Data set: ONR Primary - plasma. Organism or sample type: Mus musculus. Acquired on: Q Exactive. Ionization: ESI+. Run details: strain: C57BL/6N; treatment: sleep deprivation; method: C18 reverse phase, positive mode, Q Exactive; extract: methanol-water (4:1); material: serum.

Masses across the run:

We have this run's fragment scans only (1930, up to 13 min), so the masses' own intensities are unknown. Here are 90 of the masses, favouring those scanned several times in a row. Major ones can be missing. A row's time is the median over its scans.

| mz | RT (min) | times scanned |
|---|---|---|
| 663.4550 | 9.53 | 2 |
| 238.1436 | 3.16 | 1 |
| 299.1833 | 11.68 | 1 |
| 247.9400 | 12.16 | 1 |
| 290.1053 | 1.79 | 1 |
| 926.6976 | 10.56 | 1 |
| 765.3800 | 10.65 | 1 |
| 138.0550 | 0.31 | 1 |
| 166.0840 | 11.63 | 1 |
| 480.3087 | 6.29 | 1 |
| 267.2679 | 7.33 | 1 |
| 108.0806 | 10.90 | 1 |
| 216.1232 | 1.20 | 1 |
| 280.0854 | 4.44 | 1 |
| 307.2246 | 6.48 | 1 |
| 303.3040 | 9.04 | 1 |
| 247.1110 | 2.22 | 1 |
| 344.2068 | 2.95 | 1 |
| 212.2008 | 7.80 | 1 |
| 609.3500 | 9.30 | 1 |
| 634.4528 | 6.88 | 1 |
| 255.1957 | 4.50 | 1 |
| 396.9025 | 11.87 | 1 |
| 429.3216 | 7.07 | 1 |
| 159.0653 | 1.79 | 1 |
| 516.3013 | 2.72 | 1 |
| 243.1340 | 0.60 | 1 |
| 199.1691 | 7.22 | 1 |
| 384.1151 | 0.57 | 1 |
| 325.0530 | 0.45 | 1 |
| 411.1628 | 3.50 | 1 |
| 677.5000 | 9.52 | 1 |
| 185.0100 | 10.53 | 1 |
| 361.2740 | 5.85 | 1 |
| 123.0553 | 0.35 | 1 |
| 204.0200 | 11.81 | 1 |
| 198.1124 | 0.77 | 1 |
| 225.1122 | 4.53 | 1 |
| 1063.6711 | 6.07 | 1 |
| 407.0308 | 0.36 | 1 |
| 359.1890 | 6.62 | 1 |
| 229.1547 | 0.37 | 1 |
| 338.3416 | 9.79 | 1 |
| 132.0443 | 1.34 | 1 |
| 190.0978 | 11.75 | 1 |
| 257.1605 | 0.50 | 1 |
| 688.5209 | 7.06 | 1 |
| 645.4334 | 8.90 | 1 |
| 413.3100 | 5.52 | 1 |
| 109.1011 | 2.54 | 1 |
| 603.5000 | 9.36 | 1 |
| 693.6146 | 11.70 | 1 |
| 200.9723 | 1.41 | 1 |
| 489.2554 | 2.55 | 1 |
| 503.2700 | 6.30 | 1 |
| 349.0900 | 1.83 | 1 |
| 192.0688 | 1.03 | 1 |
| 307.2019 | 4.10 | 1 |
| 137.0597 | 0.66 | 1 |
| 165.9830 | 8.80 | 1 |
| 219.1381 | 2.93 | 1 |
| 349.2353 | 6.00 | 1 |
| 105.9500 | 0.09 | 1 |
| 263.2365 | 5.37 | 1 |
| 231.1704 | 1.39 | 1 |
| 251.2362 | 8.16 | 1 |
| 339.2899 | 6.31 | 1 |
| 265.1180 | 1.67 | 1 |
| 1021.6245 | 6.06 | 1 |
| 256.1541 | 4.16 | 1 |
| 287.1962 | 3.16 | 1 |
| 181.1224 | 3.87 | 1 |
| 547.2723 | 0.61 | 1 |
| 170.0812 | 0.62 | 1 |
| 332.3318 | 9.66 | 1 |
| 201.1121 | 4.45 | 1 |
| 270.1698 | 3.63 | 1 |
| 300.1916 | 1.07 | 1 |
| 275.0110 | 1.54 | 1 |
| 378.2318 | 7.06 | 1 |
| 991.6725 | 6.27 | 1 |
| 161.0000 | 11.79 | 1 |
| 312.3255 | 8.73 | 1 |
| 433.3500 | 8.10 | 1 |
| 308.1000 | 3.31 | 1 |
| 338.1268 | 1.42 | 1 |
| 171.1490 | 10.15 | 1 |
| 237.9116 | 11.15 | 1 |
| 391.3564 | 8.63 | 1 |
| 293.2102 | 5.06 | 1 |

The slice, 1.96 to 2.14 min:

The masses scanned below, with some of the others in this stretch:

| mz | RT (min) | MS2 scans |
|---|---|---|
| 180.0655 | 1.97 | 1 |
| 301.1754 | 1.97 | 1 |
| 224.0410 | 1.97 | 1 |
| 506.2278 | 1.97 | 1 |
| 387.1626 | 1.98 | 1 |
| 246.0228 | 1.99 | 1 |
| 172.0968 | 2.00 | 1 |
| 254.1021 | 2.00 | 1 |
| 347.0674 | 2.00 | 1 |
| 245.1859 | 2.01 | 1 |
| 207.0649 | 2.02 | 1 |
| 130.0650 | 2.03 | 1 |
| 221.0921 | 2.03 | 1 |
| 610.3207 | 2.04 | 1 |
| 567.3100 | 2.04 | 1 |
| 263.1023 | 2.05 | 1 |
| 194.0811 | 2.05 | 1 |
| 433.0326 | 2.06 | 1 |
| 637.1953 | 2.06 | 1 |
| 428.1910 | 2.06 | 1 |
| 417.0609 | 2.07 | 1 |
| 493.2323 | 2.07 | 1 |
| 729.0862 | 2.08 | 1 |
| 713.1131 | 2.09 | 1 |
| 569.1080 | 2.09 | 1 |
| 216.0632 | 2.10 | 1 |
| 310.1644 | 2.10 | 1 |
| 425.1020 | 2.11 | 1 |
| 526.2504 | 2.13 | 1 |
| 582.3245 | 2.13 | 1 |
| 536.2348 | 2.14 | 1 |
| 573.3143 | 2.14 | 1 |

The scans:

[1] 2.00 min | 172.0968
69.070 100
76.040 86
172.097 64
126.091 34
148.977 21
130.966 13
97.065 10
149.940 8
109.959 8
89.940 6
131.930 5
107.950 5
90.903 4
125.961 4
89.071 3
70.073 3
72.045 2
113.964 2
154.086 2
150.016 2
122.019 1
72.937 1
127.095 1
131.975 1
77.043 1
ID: Tentative composition C8H14NO3+. The call may need more than this one scan. (p = 0.69).
Peaks: 172.097 precursor; 126.091 C7H12NO+; 97.065 C6H9O+; 76.040 C2H6NO2+; 69.070 C5H9+

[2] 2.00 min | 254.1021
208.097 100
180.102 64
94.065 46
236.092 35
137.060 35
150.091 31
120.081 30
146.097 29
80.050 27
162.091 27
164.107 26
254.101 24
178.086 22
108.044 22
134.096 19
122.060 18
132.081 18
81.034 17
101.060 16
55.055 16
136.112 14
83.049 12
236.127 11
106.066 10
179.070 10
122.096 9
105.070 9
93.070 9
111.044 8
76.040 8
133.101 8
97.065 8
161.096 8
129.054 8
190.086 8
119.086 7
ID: Likely formula C12H15NO5 ([M+H]+, ion C12H16NO5+). (p = 0.90).
Peaks: 254.101 precursor; 236.092 C12H14NO4+; 208.097 C11H14NO3+; 190.086 C11H12NO2+; 180.102 C10H14NO2+; 179.070 C10H11O3+; 178.086 C10H12NO2+; 164.107 C10H14NO+; 162.091 C10H12NO+; 161.096 C11H13O+; 150.091 C9H12NO+; 146.097 C10H12N+; 137.060 C8H9O2+; 136.112 C9H14N+; 134.096 C9H12N+; 133.101 C10H13+; 132.081 C9H10N+; 129.054 C6H9O3+; 122.096 C8H12N+; 122.060 C7H8NO+; 120.081 C8H10N+; 119.086 C9H11+; 111.044 C6H7O2+; 108.044 C6H6NO+; 106.066 C7H8N+; 105.070 C8H9+; 101.060 C5H9O2+; 97.065 C6H9O+; 94.065 C6H8N+; 93.070 C7H9+; 83.049 C5H7O+; 81.034 C5H5O+; 80.050 C5H6N+; 76.040 C2H6NO2+; 55.055 C4H7+
Possible structures for C12H15NO5 [M+H]+ (probability): O=Cc1ccc(CO)n1CCCCC(=O)C(=O)O (in silico) 0.07; 2-(2-formylpyrrol-1-yl)heptanedioic acid, O=Cc1cccn1C(CCCCC(=O)O)C(=O)O 0.04; none of these 0.89

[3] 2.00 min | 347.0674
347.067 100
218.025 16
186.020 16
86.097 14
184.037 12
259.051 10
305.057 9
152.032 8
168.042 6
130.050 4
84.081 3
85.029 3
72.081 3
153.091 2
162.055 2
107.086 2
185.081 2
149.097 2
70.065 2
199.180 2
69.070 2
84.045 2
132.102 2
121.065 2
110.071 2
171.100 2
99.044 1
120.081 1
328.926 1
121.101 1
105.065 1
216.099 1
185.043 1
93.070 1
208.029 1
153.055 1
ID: Tentative composition C14H16N2NaO5S+. (p = 0.53).
Peaks: 347.067 precursor; 305.057 C12H14N2NaO4S+; 259.051 C11H12N2NaO2S+; 218.025 C9H9NNaO2S+; 186.020 C5H9NNaO3S+; 185.081 C9H13O4+; 184.037 C9H7NNaO2+; 168.042 C9H7NNaO+; 162.055 C9H8NO2+; 153.091 C9H13O2+; 153.055 C8H9O3+; 152.032 C5H7NNaO3+; 149.097 C10H13O+; 130.050 C5H8NO3+; 121.101 C9H13+; 121.065 C8H9O+; 120.081 C8H10N+; 107.086 C8H11+; 99.044 C5H7O2+; 93.070 C7H9+; 86.097 C5H12N+; 85.029 C4H5O2+; 84.081 C5H10N+; 84.045 C4H6NO+; 72.081 C4H10N+; 70.065 C4H8N+; 69.070 C5H9+

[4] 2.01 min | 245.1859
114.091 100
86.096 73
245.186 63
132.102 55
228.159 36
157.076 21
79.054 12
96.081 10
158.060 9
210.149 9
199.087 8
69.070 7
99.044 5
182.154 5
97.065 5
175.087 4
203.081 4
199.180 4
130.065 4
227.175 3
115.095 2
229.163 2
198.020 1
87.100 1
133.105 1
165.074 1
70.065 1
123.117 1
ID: Likely formula C12H24N2O3 ([M+H]+, ion C12H25N2O3+). (p = 0.97).
Peaks: 245.186 precursor; 228.159 C12H22NO3+; 210.149 C12H20NO2+; 182.154 C11H20NO+; 132.102 C6H14NO2+; 114.091 C6H12NO+; 99.044 C5H7O2+; 97.065 C6H9O+; 96.081 C6H10N+; 86.096 C5H12N+; 79.054 C6H7+; 69.070 C5H9+
Possible structures for C12H24N2O3 [M+H]+ (probability): 2-(6-aminohexanoylamino)-4-methylpentanoic acid, CC(C)CC(NC(=O)CCCCCN)C(=O)O 0.22; 2-(6-aminohexanoylamino)-3-methylpentanoic acid, CCC(C)C(NC(=O)CCCCCN)C(=O)O 0.08; N-(6-aminohexanoyl)-6-aminohexanoic acid, NCCCCCC(=O)NCCCCCC(=O)O 0.07; none of these 0.63

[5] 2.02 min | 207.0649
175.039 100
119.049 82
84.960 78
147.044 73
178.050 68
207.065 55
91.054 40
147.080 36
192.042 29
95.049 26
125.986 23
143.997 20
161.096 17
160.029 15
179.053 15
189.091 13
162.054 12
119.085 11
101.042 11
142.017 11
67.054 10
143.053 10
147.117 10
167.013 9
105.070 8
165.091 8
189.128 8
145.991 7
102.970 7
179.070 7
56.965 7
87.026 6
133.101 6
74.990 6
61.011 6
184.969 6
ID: Likely Sinapic acid, COc1cc(C=CC(=O)O)cc(OC)c1O (C11H12O5, [M+H-H2O]+). (p = 0.78).
Peaks: 207.065 precursor; 192.042 C10H8O4+•; 179.070 C10H11O3+; 175.039 C10H7O3+; 147.044 C9H7O2+ coumaroyl acylium; 119.085 C9H11+; 119.049 C8H7O+; 105.070 C8H9+; 95.049 C6H7O+; 91.054 C7H7+ benzyl/tropylium; 67.054 C5H7+
Possible structures for C11H12O5 [M+H-H2O]+ (probability): Sinapic acid, COc1cc(C=CC(=O)O)cc(OC)c1O 0.78; none of these 0.22

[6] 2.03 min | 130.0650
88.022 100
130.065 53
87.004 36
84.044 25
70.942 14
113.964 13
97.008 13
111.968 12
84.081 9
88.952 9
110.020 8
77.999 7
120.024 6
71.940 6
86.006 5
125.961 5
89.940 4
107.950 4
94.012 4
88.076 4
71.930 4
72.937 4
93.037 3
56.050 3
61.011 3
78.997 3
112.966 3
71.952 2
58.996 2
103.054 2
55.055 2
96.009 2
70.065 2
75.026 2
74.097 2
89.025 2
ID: Tentative composition C9H8N+. May be an in-source fragment. Some main peaks are unassigned, so the spectrum may be mixed.

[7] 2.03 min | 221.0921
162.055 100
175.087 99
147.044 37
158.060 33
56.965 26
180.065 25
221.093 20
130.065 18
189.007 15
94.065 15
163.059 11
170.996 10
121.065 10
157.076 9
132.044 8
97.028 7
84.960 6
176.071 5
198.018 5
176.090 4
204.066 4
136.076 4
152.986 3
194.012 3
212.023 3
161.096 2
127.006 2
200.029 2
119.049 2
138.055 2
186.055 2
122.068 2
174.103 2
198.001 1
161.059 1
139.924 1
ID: Ion formula C11H13N2O3+; adduct and structure open. (p = 0.99).
Peaks: 221.093 precursor; 204.066 C11H10NO3+; 180.065 C9H10NO3+; 176.071 C10H10NO2+; 175.087 C10H11N2O+; 162.055 C9H8NO2+; 158.060 C10H8NO+; 157.076 C10H9N2+; 147.044 C9H7O2+; 132.044 C8H6NO+; 130.065 C9H8N+; 121.065 C8H9O+; 97.028 C5H5O2+; 94.065 C6H8N+

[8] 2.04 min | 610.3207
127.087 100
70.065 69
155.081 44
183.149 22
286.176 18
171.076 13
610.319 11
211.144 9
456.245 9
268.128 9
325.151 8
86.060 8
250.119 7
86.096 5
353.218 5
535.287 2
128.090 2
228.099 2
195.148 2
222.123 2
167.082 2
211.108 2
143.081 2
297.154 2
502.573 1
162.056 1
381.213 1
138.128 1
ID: Likely formula C27H43N7O9 ([M+H]+, ion C27H44N7O9+). (p = 0.93).
Peaks: 610.319 precursor; 456.245 C20H34N5O7+; 286.176 C13H24N3O4+; 250.119 C12H16N3O3+; 211.144 C11H19N2O2+; 183.149 C10H19N2O+; 171.076 C7H11N2O3+; 155.081 C7H11N2O2+; 127.087 C6H11N2O+; 86.096 C5H12N+; 86.060 C4H8NO+; 70.065 C4H8N+
Possible structures for C27H43N7O9 [M+H]+ (probability): CC(C)CC(NC(=O)C1CCCN1C(=O)CNC(=O)C1CC(O)CN1C(=O)C1CCCN1C(=O)CN)C(=O)NCC(=O)O (in silico) 0.18; none of these 0.82

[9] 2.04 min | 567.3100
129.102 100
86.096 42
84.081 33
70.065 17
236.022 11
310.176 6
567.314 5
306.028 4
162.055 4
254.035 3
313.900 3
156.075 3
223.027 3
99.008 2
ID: Fragments with one fitting formula: 129.102 C6H13N2O+, 86.096 C5H12N+, 84.081 C5H10N+, 70.065 C4H8N+. Possible markers: 86.096 (leucine or isoleucine immonium), 84.081 (lysine or pipecolate immonium), 70.065 (proline immonium).

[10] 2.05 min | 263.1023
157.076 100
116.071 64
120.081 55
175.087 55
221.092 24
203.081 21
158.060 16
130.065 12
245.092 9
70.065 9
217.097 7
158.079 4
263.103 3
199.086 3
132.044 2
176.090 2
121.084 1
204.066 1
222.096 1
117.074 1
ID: Likely formula C13H14N2O4 ([M+H]+, ion C13H15N2O4+). (p = 0.70).
Peaks: 263.103 precursor; 245.092 C13H13N2O3+; 221.092 C11H13N2O3+; 217.097 C12H13N2O2+; 203.081 C11H11N2O2+; 175.087 C10H11N2O+; 158.060 C10H8NO+; 157.076 C10H9N2+; 130.065 C9H8N+; 120.081 C8H10N+; 116.071 C5H10NO2+; 70.065 C4H8N+
Possible structures for C13H14N2O4 [M+H]+ (probability): CC(=O)N1C(C(=O)O)CC2(O)c3ccccc3NC12 0.16; none of these 0.84

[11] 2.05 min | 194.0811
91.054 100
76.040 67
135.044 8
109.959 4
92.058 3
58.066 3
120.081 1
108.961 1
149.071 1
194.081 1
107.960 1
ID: [M+H]+ of C10H11NO3: Phenylacetylglycine, O=C(O)CNC(=O)Cc1ccccc1. (p = 0.93). Class: Carboxylic acids and derivatives.
Peaks: 194.081 precursor; 135.044 C8H7O2+; 91.054 C7H7+ benzyl/tropylium; 76.040 C2H6NO2+
Possible structures for C10H11NO3 [M+H]+ (probability): Phenylacetylglycine, O=C(O)CNC(=O)Cc1ccccc1 0.93; none of these 0.07

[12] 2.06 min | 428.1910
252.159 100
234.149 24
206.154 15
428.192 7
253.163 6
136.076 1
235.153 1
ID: Tentative composition C20H30NO9+. (p = 0.53).
Peaks: 428.192 precursor; 252.159 C14H22NO3+; 234.149 C14H20NO2+; 206.154 C13H20NO+

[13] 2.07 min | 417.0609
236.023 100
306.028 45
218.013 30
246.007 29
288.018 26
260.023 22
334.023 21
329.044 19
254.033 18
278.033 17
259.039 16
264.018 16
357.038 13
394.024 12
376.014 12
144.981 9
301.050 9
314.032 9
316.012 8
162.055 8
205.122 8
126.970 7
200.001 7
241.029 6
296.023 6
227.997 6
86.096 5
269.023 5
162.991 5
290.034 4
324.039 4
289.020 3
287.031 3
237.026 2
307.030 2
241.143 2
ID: Losses from the precursor: C5H7NO3 to 288.018. Fragments with one fitting formula: 86.096 C5H12N+. Ranked ion formulas (unconfirmed): C15H17N2O10S+ 0.13.

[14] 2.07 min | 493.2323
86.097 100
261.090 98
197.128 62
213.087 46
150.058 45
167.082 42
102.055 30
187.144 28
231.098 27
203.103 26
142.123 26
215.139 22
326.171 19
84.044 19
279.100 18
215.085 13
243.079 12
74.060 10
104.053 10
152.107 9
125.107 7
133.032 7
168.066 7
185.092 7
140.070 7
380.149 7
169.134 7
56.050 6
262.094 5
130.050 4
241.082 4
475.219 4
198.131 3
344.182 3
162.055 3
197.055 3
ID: Likely formula C20H36N4O8S ([M+H]+, ion C20H37N4O8S+). (p = 0.99).
Peaks: 380.149 C14H26N3O7S+; 326.171 C15H24N3O5+; 279.100 C10H19N2O5S+; 243.079 C10H15N2O3S+; 231.098 C9H15N2O5+; 215.139 C10H19N2O3+; 213.087 C9H13N2O4+; 203.103 C8H15N2O4+; 197.128 C10H17N2O2+; 187.144 C9H19N2O2+; 185.092 C8H13N2O3+; 169.134 C9H17N2O+; 168.066 C8H10NO3+; 167.082 C8H11N2O2+; 152.107 C9H14NO+; 150.058 C5H12NO2S+; 142.123 C8H16NO+; 140.070 C7H10NO2+; 133.032 C5H9O2S+; 130.050 C5H8NO3+; 125.107 C7H13N2+; 104.053 C4H10NS+; 102.055 C4H8NO2+; 86.097 C5H12N+; 84.044 C4H6NO+; 74.060 C3H8NO+; 56.050 C3H6N+

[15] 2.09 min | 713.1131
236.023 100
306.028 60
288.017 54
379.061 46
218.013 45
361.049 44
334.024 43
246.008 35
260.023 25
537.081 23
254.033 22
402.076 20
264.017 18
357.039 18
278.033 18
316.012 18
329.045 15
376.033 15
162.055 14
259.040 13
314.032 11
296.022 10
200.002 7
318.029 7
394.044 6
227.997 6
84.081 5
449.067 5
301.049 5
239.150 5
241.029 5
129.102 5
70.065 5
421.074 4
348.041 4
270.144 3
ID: Losses from the precursor: C6H8O6 to 537.081. Fragments with one fitting formula: 84.081 C5H10N+.

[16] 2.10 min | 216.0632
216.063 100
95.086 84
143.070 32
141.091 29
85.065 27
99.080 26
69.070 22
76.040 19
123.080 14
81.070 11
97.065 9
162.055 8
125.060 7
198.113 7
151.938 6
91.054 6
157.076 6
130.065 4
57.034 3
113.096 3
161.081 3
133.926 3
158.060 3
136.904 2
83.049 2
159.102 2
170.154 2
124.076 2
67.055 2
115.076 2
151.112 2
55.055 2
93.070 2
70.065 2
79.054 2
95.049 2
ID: Appears at about the same time as scan 11, and together they fit one molecule, C10H11NO3, as [M+H]+ there and [M+Na]+ here. Likely Phenylacetylglycine, O=C(O)CNC(=O)Cc1ccccc1 (C10H11NO3, [M+Na]+). This ion alone may not settle the call. (p = 0.80).
Peaks: 216.063 precursor; 162.055 C9H8NO2+; 130.065 C9H8N+; 125.060 C7H9O2+; 123.080 C8H11O+; 97.065 C6H9O+; 95.086 C7H11+; 91.054 C7H7+ benzyl/tropylium; 85.065 C5H9O+; 81.070 C6H9+; 76.040 C2H6NO2+; 69.070 C5H9+; 57.034 C3H5O+

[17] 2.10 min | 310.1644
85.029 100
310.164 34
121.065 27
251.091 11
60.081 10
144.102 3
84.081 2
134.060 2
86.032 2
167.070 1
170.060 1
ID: Ion formula C16H24NO5+; adduct and structure open. (p = 0.99). Class: Fatty Acyls.
Peaks: 310.164 precursor; 251.091 C13H15O5+; 121.065 C8H9O+; 85.029 C4H5O2+; 60.081 C3H10N+

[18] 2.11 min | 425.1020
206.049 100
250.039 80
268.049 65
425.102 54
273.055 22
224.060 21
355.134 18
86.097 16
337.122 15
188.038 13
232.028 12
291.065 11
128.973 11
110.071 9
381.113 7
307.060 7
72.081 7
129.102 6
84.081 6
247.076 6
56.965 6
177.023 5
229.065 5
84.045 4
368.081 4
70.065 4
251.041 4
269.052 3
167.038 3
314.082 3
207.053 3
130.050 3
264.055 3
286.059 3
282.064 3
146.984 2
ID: Fragments with one fitting formula: 110.071 C5H8N3+, 86.097 C5H12N+, 84.081 C5H10N+, 72.081 C4H10N+. Possible markers: 86.097 (leucine or isoleucine immonium).

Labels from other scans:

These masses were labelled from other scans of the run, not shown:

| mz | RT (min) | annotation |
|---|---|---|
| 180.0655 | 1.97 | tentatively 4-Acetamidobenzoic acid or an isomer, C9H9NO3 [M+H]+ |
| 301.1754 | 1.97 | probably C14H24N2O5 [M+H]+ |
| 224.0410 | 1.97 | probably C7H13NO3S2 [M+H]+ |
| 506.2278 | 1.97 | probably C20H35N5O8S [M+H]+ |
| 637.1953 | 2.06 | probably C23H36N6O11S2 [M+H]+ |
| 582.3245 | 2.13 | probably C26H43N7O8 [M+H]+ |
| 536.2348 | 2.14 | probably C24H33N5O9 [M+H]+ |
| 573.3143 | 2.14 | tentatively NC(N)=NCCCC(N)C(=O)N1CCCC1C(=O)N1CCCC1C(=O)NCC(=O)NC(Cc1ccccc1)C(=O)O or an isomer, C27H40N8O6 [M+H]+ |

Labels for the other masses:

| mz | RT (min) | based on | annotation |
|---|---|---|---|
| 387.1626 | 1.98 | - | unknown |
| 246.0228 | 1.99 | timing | probably [M+Na]+ of the molecule that gives 224.0410 (C7H13NO3S2) |
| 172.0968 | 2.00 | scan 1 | tentatively C8H14NO3+ |
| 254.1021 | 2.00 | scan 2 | probably C12H15NO5 [M+H]+ |
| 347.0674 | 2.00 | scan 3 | tentatively C14H16N2NaO5S+ |
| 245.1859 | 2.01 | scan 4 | probably C12H24N2O3 [M+H]+ |
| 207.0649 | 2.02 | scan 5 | likely Sinapic acid, C11H12O5 [M+H-H2O]+ |
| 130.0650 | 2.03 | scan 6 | tentatively C9H8N+ (the spectrum may be mixed) |
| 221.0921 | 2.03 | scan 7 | C11H13N2O3+ |
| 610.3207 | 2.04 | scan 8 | probably C27H43N7O9 [M+H]+ |
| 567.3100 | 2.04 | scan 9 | unknown |
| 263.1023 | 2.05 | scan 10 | probably C13H14N2O4 [M+H]+ |
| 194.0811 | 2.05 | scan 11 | Phenylacetylglycine, C10H11NO3 [M+H]+ |
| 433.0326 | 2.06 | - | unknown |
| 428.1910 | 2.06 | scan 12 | tentatively C20H30NO9+ |
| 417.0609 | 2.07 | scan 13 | unknown |
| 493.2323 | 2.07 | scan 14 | probably C20H36N4O8S [M+H]+ |
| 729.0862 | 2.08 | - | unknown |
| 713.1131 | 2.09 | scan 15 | unknown |
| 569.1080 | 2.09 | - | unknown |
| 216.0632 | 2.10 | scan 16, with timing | probably [M+Na]+ of the molecule that gives 194.0811 (Phenylacetylglycine) |
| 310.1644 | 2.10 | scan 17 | C16H24NO5+ |
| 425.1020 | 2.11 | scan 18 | unknown |
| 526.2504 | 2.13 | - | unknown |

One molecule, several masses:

- At 1.97 min, 2 masses probably come from one molecule, C7H13NO3S2: 224.0410 [M+H]+ and 246.0228 [M+Na]+.
- At 2.05 min, 2 masses probably come from one molecule, Phenylacetylglycine (C10H11NO3): 194.0811 [M+H]+ and 216.0632 [M+Na]+.